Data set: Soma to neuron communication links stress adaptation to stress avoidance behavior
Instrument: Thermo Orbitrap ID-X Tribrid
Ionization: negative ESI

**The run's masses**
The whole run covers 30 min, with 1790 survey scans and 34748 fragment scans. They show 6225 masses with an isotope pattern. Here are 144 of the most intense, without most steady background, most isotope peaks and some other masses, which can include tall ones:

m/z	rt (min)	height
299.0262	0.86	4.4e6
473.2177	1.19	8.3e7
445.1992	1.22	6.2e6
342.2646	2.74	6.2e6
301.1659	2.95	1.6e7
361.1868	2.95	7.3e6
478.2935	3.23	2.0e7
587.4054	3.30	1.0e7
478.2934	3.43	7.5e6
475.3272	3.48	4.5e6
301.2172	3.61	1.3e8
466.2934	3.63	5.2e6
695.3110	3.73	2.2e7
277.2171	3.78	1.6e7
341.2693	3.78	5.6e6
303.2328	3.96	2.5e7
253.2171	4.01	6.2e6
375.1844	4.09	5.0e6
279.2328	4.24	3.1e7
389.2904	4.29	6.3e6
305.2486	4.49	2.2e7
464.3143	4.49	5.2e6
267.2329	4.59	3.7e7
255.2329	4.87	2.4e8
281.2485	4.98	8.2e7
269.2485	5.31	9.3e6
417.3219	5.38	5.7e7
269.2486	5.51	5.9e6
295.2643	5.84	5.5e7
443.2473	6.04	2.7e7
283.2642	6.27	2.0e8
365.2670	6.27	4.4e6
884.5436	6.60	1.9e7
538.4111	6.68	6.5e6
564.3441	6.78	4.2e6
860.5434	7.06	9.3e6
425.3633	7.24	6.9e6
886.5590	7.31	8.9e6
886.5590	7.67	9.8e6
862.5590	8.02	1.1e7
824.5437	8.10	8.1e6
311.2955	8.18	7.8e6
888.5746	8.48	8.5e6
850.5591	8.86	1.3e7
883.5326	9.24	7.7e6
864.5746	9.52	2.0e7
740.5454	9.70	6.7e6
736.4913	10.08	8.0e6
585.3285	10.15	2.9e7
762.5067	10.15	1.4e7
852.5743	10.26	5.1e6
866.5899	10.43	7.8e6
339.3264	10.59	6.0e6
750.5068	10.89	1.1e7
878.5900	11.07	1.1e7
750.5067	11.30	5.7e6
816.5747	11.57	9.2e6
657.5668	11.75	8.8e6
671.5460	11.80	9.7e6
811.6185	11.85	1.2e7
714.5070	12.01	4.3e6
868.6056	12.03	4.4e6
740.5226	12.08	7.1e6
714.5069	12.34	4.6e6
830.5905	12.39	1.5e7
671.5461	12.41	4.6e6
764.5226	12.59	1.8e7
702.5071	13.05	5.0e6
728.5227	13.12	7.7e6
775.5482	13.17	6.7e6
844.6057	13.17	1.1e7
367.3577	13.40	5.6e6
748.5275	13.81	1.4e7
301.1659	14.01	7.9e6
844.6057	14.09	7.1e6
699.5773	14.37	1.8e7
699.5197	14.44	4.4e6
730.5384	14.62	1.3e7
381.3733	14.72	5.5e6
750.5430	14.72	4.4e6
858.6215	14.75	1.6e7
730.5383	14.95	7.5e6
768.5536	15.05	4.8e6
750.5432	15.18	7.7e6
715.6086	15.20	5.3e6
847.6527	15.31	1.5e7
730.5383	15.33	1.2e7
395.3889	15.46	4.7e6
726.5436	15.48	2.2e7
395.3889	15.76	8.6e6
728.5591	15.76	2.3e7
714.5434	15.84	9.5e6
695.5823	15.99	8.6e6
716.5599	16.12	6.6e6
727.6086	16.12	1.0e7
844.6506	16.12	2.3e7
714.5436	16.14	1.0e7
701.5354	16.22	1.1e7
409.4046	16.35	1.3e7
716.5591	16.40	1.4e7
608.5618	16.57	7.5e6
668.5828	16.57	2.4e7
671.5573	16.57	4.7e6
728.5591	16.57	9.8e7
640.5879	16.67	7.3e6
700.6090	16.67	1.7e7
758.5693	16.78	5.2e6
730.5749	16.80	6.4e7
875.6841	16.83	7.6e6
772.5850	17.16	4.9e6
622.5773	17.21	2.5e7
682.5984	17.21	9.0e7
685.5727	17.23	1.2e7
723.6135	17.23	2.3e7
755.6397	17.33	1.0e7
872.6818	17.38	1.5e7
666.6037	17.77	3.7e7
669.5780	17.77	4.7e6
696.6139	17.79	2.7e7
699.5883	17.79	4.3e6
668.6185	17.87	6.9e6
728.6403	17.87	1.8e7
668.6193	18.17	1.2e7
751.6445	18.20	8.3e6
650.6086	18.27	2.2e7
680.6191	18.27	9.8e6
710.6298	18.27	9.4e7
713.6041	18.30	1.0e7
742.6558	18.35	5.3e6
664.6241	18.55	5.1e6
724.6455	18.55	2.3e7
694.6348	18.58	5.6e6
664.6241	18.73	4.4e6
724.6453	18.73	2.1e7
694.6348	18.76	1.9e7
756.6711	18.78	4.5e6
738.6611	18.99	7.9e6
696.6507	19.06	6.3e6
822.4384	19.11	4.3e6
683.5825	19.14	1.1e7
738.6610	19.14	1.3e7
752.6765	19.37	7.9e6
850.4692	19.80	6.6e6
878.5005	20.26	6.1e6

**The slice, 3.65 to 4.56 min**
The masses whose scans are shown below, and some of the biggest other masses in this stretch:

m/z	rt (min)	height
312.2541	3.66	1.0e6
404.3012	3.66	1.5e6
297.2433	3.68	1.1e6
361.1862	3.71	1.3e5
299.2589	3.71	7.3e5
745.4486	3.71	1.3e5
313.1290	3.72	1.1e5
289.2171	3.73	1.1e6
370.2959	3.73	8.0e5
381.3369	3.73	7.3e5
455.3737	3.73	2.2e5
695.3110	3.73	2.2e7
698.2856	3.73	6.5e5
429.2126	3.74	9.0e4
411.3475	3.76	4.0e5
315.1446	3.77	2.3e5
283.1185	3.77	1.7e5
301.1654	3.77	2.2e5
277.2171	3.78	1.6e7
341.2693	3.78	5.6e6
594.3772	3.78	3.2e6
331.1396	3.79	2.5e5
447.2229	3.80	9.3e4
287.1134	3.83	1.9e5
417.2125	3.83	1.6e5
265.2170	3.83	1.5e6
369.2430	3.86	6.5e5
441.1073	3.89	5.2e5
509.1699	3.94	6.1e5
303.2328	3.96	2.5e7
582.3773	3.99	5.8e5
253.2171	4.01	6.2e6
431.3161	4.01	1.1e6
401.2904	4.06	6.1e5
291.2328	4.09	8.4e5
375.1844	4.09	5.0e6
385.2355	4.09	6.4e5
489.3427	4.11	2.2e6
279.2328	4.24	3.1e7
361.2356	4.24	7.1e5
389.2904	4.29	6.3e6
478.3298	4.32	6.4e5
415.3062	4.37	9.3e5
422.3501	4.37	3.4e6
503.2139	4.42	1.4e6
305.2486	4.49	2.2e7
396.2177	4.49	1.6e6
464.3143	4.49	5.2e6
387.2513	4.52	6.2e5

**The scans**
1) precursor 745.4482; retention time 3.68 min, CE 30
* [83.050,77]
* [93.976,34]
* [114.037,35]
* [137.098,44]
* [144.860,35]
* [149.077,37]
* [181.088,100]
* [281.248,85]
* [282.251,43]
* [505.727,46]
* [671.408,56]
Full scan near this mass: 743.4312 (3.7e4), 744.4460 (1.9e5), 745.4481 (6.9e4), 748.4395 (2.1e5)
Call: Ion formula probably C38H67NO11P-. The selected precursor is its M+1 isotope peak. Estimated probability 0.77.

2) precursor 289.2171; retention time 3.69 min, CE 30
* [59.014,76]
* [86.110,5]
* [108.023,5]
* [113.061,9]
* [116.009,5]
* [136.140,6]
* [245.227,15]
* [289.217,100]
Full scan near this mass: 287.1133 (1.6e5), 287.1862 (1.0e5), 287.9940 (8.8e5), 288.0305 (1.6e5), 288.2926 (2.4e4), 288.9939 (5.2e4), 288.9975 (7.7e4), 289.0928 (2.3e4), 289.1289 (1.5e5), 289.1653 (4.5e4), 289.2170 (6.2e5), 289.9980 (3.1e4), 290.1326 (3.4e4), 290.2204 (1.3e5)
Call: Ion formula probably C19H29O2-. Estimated probability 0.54.
Peak assignments:
  59.014 C2H3O2-
  113.061 C6H9O2- (loss of C13H20)
  245.227 C18H29- (loss of CO2)
  289.217 precursor

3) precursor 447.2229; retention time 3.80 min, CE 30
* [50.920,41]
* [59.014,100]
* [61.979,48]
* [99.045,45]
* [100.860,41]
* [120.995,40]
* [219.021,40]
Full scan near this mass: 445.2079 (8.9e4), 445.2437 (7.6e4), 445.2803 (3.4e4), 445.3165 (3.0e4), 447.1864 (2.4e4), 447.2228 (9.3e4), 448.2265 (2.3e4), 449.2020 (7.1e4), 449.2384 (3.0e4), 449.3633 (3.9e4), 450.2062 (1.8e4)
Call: Ion formula probably C21H35O10-. Much of the strong signal is not assigned to this ion.

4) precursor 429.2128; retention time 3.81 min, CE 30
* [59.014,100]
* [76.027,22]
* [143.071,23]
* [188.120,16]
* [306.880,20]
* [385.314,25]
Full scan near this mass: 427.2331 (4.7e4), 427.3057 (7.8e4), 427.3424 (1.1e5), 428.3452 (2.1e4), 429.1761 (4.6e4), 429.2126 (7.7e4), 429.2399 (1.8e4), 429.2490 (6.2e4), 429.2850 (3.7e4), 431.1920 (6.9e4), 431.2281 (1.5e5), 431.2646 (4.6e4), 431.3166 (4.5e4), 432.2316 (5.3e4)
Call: Ion formula probably C21H33O9-. A better scan would help confirm this. Estimated probability 0.79. The spectrum may be mixed.
Peak assignments:
  59.014 C2H3O2-
  143.071 C7H11O3-
  188.120 C13H16O-•

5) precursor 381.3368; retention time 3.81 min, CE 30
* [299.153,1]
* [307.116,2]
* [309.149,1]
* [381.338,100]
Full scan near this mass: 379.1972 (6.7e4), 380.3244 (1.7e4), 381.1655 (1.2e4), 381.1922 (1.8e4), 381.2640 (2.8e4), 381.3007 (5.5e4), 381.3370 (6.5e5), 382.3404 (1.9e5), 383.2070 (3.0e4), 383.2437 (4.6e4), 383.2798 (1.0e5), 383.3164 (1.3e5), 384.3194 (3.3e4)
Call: Composition C24H45O3-; not identified further. A better scan would help confirm this.

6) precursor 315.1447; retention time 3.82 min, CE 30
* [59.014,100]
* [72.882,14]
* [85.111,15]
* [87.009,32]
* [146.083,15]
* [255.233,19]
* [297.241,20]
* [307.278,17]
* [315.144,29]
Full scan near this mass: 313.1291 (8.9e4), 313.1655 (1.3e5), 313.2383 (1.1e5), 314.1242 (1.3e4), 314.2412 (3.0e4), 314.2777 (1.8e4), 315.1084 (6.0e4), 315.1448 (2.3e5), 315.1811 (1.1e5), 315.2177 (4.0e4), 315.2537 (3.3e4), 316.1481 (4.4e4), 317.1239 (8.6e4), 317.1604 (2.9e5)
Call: Ion formula probably C15H23O7-. A better scan would help confirm this. Estimated probability 0.88. The spectrum may be mixed.
Peak assignments:
  59.014 C2H3O2-
  87.009 C3H3O3-
  315.144 precursor

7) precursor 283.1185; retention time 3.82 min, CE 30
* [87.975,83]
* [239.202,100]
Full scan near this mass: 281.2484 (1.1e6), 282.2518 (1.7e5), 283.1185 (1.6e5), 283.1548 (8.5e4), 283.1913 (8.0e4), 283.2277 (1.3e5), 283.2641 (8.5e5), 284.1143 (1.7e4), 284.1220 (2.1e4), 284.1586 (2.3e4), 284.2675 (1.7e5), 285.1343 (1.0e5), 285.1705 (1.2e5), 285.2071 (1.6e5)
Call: Ion formula probably C14H19O6-. A better scan would help confirm this. The spectrum may be mixed.

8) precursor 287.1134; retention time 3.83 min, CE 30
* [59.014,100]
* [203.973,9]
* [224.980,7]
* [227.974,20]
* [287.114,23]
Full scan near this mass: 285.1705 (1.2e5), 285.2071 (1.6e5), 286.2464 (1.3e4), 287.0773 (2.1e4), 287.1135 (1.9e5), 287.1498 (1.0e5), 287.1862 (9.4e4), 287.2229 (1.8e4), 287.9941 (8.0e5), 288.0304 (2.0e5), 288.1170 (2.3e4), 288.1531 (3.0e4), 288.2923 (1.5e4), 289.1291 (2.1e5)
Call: Ion formula probably C13H19O7-. Estimated probability 0.56. The spectrum may be mixed.
Peak assignments:
  59.014 C2H3O2-
  287.114 precursor

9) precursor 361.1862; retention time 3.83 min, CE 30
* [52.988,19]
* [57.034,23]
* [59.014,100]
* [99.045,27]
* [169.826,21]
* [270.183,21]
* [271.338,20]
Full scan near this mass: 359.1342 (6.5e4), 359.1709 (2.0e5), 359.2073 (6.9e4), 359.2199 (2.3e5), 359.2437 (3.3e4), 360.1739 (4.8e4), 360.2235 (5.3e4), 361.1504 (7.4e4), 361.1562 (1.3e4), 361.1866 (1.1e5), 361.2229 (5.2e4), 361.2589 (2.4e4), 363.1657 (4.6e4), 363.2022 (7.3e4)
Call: Ion formula probably C17H29O8-. Estimated probability 0.88. The spectrum may be mixed.
Peak assignments:
  57.034 C3H5O-
  59.014 C2H3O2-
  99.045 C5H7O2-

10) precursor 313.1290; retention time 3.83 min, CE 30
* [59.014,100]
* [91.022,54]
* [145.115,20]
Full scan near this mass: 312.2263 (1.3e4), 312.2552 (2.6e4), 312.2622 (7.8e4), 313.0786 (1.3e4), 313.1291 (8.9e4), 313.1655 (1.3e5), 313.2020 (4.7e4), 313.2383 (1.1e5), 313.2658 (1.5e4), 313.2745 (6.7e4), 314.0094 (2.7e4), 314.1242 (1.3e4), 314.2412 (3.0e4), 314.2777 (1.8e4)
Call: Ion formula probably C15H21O7-. A better scan would help confirm this. Estimated probability 0.84. The spectrum may be mixed.
Peak assignments:
  59.014 C2H3O2-

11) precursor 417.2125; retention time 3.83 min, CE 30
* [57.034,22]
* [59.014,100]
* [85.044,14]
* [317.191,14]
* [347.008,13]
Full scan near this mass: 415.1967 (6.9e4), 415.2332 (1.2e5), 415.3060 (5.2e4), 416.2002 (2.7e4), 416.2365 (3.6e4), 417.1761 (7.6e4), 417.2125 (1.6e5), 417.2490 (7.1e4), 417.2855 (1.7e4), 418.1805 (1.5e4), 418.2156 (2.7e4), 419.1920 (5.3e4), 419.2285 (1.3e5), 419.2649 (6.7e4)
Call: Ion formula probably C20H33O9-. Estimated probability 0.74. The spectrum may be mixed.
Peak assignments:
  57.034 C3H5O-
  59.014 C2H3O2-

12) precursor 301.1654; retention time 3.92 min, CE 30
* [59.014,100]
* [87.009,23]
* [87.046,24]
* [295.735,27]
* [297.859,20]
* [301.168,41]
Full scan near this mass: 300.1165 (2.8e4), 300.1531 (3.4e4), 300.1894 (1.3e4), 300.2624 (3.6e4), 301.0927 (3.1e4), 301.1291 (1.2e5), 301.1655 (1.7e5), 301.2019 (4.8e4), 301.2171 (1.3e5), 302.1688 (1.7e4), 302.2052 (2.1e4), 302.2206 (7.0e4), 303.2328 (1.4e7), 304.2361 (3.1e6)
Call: Composition C15H25O6-; not identified further. Estimated probability 0.96.
Peak assignments:
  59.014 C2H3O2-
  87.009 C3H3O3-
  87.046 C4H7O2-
  301.168 precursor

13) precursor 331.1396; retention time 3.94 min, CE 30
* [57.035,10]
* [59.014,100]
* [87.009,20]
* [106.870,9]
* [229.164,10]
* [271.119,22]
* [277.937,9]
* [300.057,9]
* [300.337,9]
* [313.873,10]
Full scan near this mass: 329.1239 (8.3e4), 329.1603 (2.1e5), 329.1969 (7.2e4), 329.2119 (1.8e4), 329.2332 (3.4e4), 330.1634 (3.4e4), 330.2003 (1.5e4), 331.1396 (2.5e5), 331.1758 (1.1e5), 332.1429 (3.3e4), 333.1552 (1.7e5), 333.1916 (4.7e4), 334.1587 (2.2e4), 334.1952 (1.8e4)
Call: Composition C15H23O8-; not identified further. Estimated probability 0.99.
Peak assignments:
  57.035 C3H5O-
  59.014 C2H3O2-
  87.009 C3H3O3-
  271.119 C13H19O6- (loss of C2H4O2)

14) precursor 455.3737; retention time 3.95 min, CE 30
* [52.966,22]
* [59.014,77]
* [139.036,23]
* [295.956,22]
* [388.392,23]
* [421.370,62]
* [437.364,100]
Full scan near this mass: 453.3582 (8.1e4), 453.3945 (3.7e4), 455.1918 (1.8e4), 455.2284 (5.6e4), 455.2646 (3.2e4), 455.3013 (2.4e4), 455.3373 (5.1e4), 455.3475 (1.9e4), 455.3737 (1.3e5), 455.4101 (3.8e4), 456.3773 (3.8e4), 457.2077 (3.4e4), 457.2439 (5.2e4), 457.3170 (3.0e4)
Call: Composition C27H51O5-; not identified further. Estimated probability 0.91.
Peak assignments:
  59.014 C2H3O2-
  437.364 C27H49O4- (loss of H2O)

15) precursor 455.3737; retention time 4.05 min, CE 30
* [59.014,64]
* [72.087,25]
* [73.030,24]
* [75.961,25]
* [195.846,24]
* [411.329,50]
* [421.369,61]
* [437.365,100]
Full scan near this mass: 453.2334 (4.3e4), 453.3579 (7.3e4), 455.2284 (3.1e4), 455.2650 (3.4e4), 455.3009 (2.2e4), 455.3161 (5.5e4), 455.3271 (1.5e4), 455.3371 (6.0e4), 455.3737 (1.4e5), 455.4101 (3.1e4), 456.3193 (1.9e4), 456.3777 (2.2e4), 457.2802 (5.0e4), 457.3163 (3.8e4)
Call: Composition C27H51O5-; not identified further. Estimated probability 0.91.
Peak assignments:
  59.014 C2H3O2-
  73.030 C3H5O2-
  437.365 C27H49O4- (loss of H2O)

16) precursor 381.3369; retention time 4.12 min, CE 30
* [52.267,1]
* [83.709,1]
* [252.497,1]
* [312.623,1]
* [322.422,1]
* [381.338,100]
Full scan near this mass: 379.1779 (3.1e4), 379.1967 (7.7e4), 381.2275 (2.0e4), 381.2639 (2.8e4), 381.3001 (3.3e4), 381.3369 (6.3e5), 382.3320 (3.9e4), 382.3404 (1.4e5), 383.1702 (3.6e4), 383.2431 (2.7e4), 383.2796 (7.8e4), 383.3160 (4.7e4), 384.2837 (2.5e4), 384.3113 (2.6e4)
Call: Composition C24H45O3-; not identified further. A better scan would help confirm this.

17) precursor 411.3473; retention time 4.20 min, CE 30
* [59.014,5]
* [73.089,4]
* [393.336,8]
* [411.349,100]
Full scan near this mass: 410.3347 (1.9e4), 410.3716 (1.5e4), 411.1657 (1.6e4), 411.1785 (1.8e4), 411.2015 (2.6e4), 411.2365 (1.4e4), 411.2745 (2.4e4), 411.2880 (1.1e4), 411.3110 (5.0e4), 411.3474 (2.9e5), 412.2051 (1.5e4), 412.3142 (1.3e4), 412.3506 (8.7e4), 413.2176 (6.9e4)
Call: Composition C25H47O4-; not identified further. Estimated probability 0.90. Likely class: Fatty Acyls.
Peak assignments:
  59.014 C2H3O2-
  393.336 C25H45O3- (loss of H2O)
  411.349 precursor

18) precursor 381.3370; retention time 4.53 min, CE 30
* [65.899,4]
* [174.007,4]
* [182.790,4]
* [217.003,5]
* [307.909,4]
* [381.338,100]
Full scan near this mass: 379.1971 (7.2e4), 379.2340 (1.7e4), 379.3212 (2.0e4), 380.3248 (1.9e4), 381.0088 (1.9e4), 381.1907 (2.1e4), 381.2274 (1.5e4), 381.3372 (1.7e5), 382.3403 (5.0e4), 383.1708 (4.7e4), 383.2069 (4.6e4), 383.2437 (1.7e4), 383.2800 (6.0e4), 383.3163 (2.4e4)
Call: Ion formula probably C24H45O3-. A better scan would help confirm this.

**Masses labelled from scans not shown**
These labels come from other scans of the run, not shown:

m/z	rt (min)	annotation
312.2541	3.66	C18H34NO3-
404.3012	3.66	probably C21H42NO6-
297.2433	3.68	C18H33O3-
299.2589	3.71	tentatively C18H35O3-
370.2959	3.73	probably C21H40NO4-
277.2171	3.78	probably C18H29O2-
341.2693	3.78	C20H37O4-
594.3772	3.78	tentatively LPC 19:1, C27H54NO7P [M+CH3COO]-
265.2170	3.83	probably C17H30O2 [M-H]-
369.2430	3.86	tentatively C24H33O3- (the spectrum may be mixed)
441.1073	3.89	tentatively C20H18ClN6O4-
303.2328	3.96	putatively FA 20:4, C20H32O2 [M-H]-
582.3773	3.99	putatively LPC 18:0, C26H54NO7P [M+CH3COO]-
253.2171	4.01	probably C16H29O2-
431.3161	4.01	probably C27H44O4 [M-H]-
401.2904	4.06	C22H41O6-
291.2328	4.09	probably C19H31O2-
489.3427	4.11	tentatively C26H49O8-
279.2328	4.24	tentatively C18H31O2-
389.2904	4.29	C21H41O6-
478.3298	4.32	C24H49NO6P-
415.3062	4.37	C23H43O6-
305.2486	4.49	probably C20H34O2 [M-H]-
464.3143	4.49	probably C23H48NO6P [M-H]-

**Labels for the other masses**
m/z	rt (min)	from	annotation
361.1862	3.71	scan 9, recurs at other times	tentatively C17H29O8- (the spectrum may be mixed) (perhaps background, or a peak's tail)
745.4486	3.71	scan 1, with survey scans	probably an isotope peak of 744.4449
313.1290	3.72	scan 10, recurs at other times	tentatively C15H21O7- (the spectrum may be mixed) (perhaps background, or a peak's tail)
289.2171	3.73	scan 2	tentatively C19H29O2-
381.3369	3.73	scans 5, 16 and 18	probably C24H45O3-
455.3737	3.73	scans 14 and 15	C27H51O5-
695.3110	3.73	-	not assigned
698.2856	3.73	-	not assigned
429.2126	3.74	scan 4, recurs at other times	tentatively C21H33O9- (the spectrum may be mixed) (perhaps background, or a peak's tail)
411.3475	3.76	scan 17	C25H47O4-
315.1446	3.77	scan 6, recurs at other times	tentatively C15H23O7- (the spectrum may be mixed) (perhaps background, or a peak's tail)
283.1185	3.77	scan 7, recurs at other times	tentatively C14H19O6- (the spectrum may be mixed) (perhaps background, or a peak's tail)
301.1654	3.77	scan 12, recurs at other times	C15H25O6- (perhaps background, or a peak's tail)
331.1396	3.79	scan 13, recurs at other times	C15H23O8- (perhaps background, or a peak's tail)
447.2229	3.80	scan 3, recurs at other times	tentatively C21H35O10- (the spectrum may be mixed) (perhaps background, or a peak's tail)
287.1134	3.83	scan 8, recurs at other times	tentatively C13H19O7- (the spectrum may be mixed) (perhaps background, or a peak's tail)
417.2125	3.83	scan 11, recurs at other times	tentatively C20H33O9- (the spectrum may be mixed) (perhaps background, or a peak's tail)
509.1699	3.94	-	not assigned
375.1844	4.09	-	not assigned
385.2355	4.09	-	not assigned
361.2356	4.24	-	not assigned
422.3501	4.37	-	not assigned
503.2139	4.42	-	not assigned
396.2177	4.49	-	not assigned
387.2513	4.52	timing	probably [M-H+CH3COONa]- of the molecule that gives 305.2486 (C20H34O2)

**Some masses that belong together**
- At 4.49 min, 2 masses probably come from one molecule, C20H34O2: 305.2486 [M-H]- and 387.2513 [M-H+CH3COONa]-.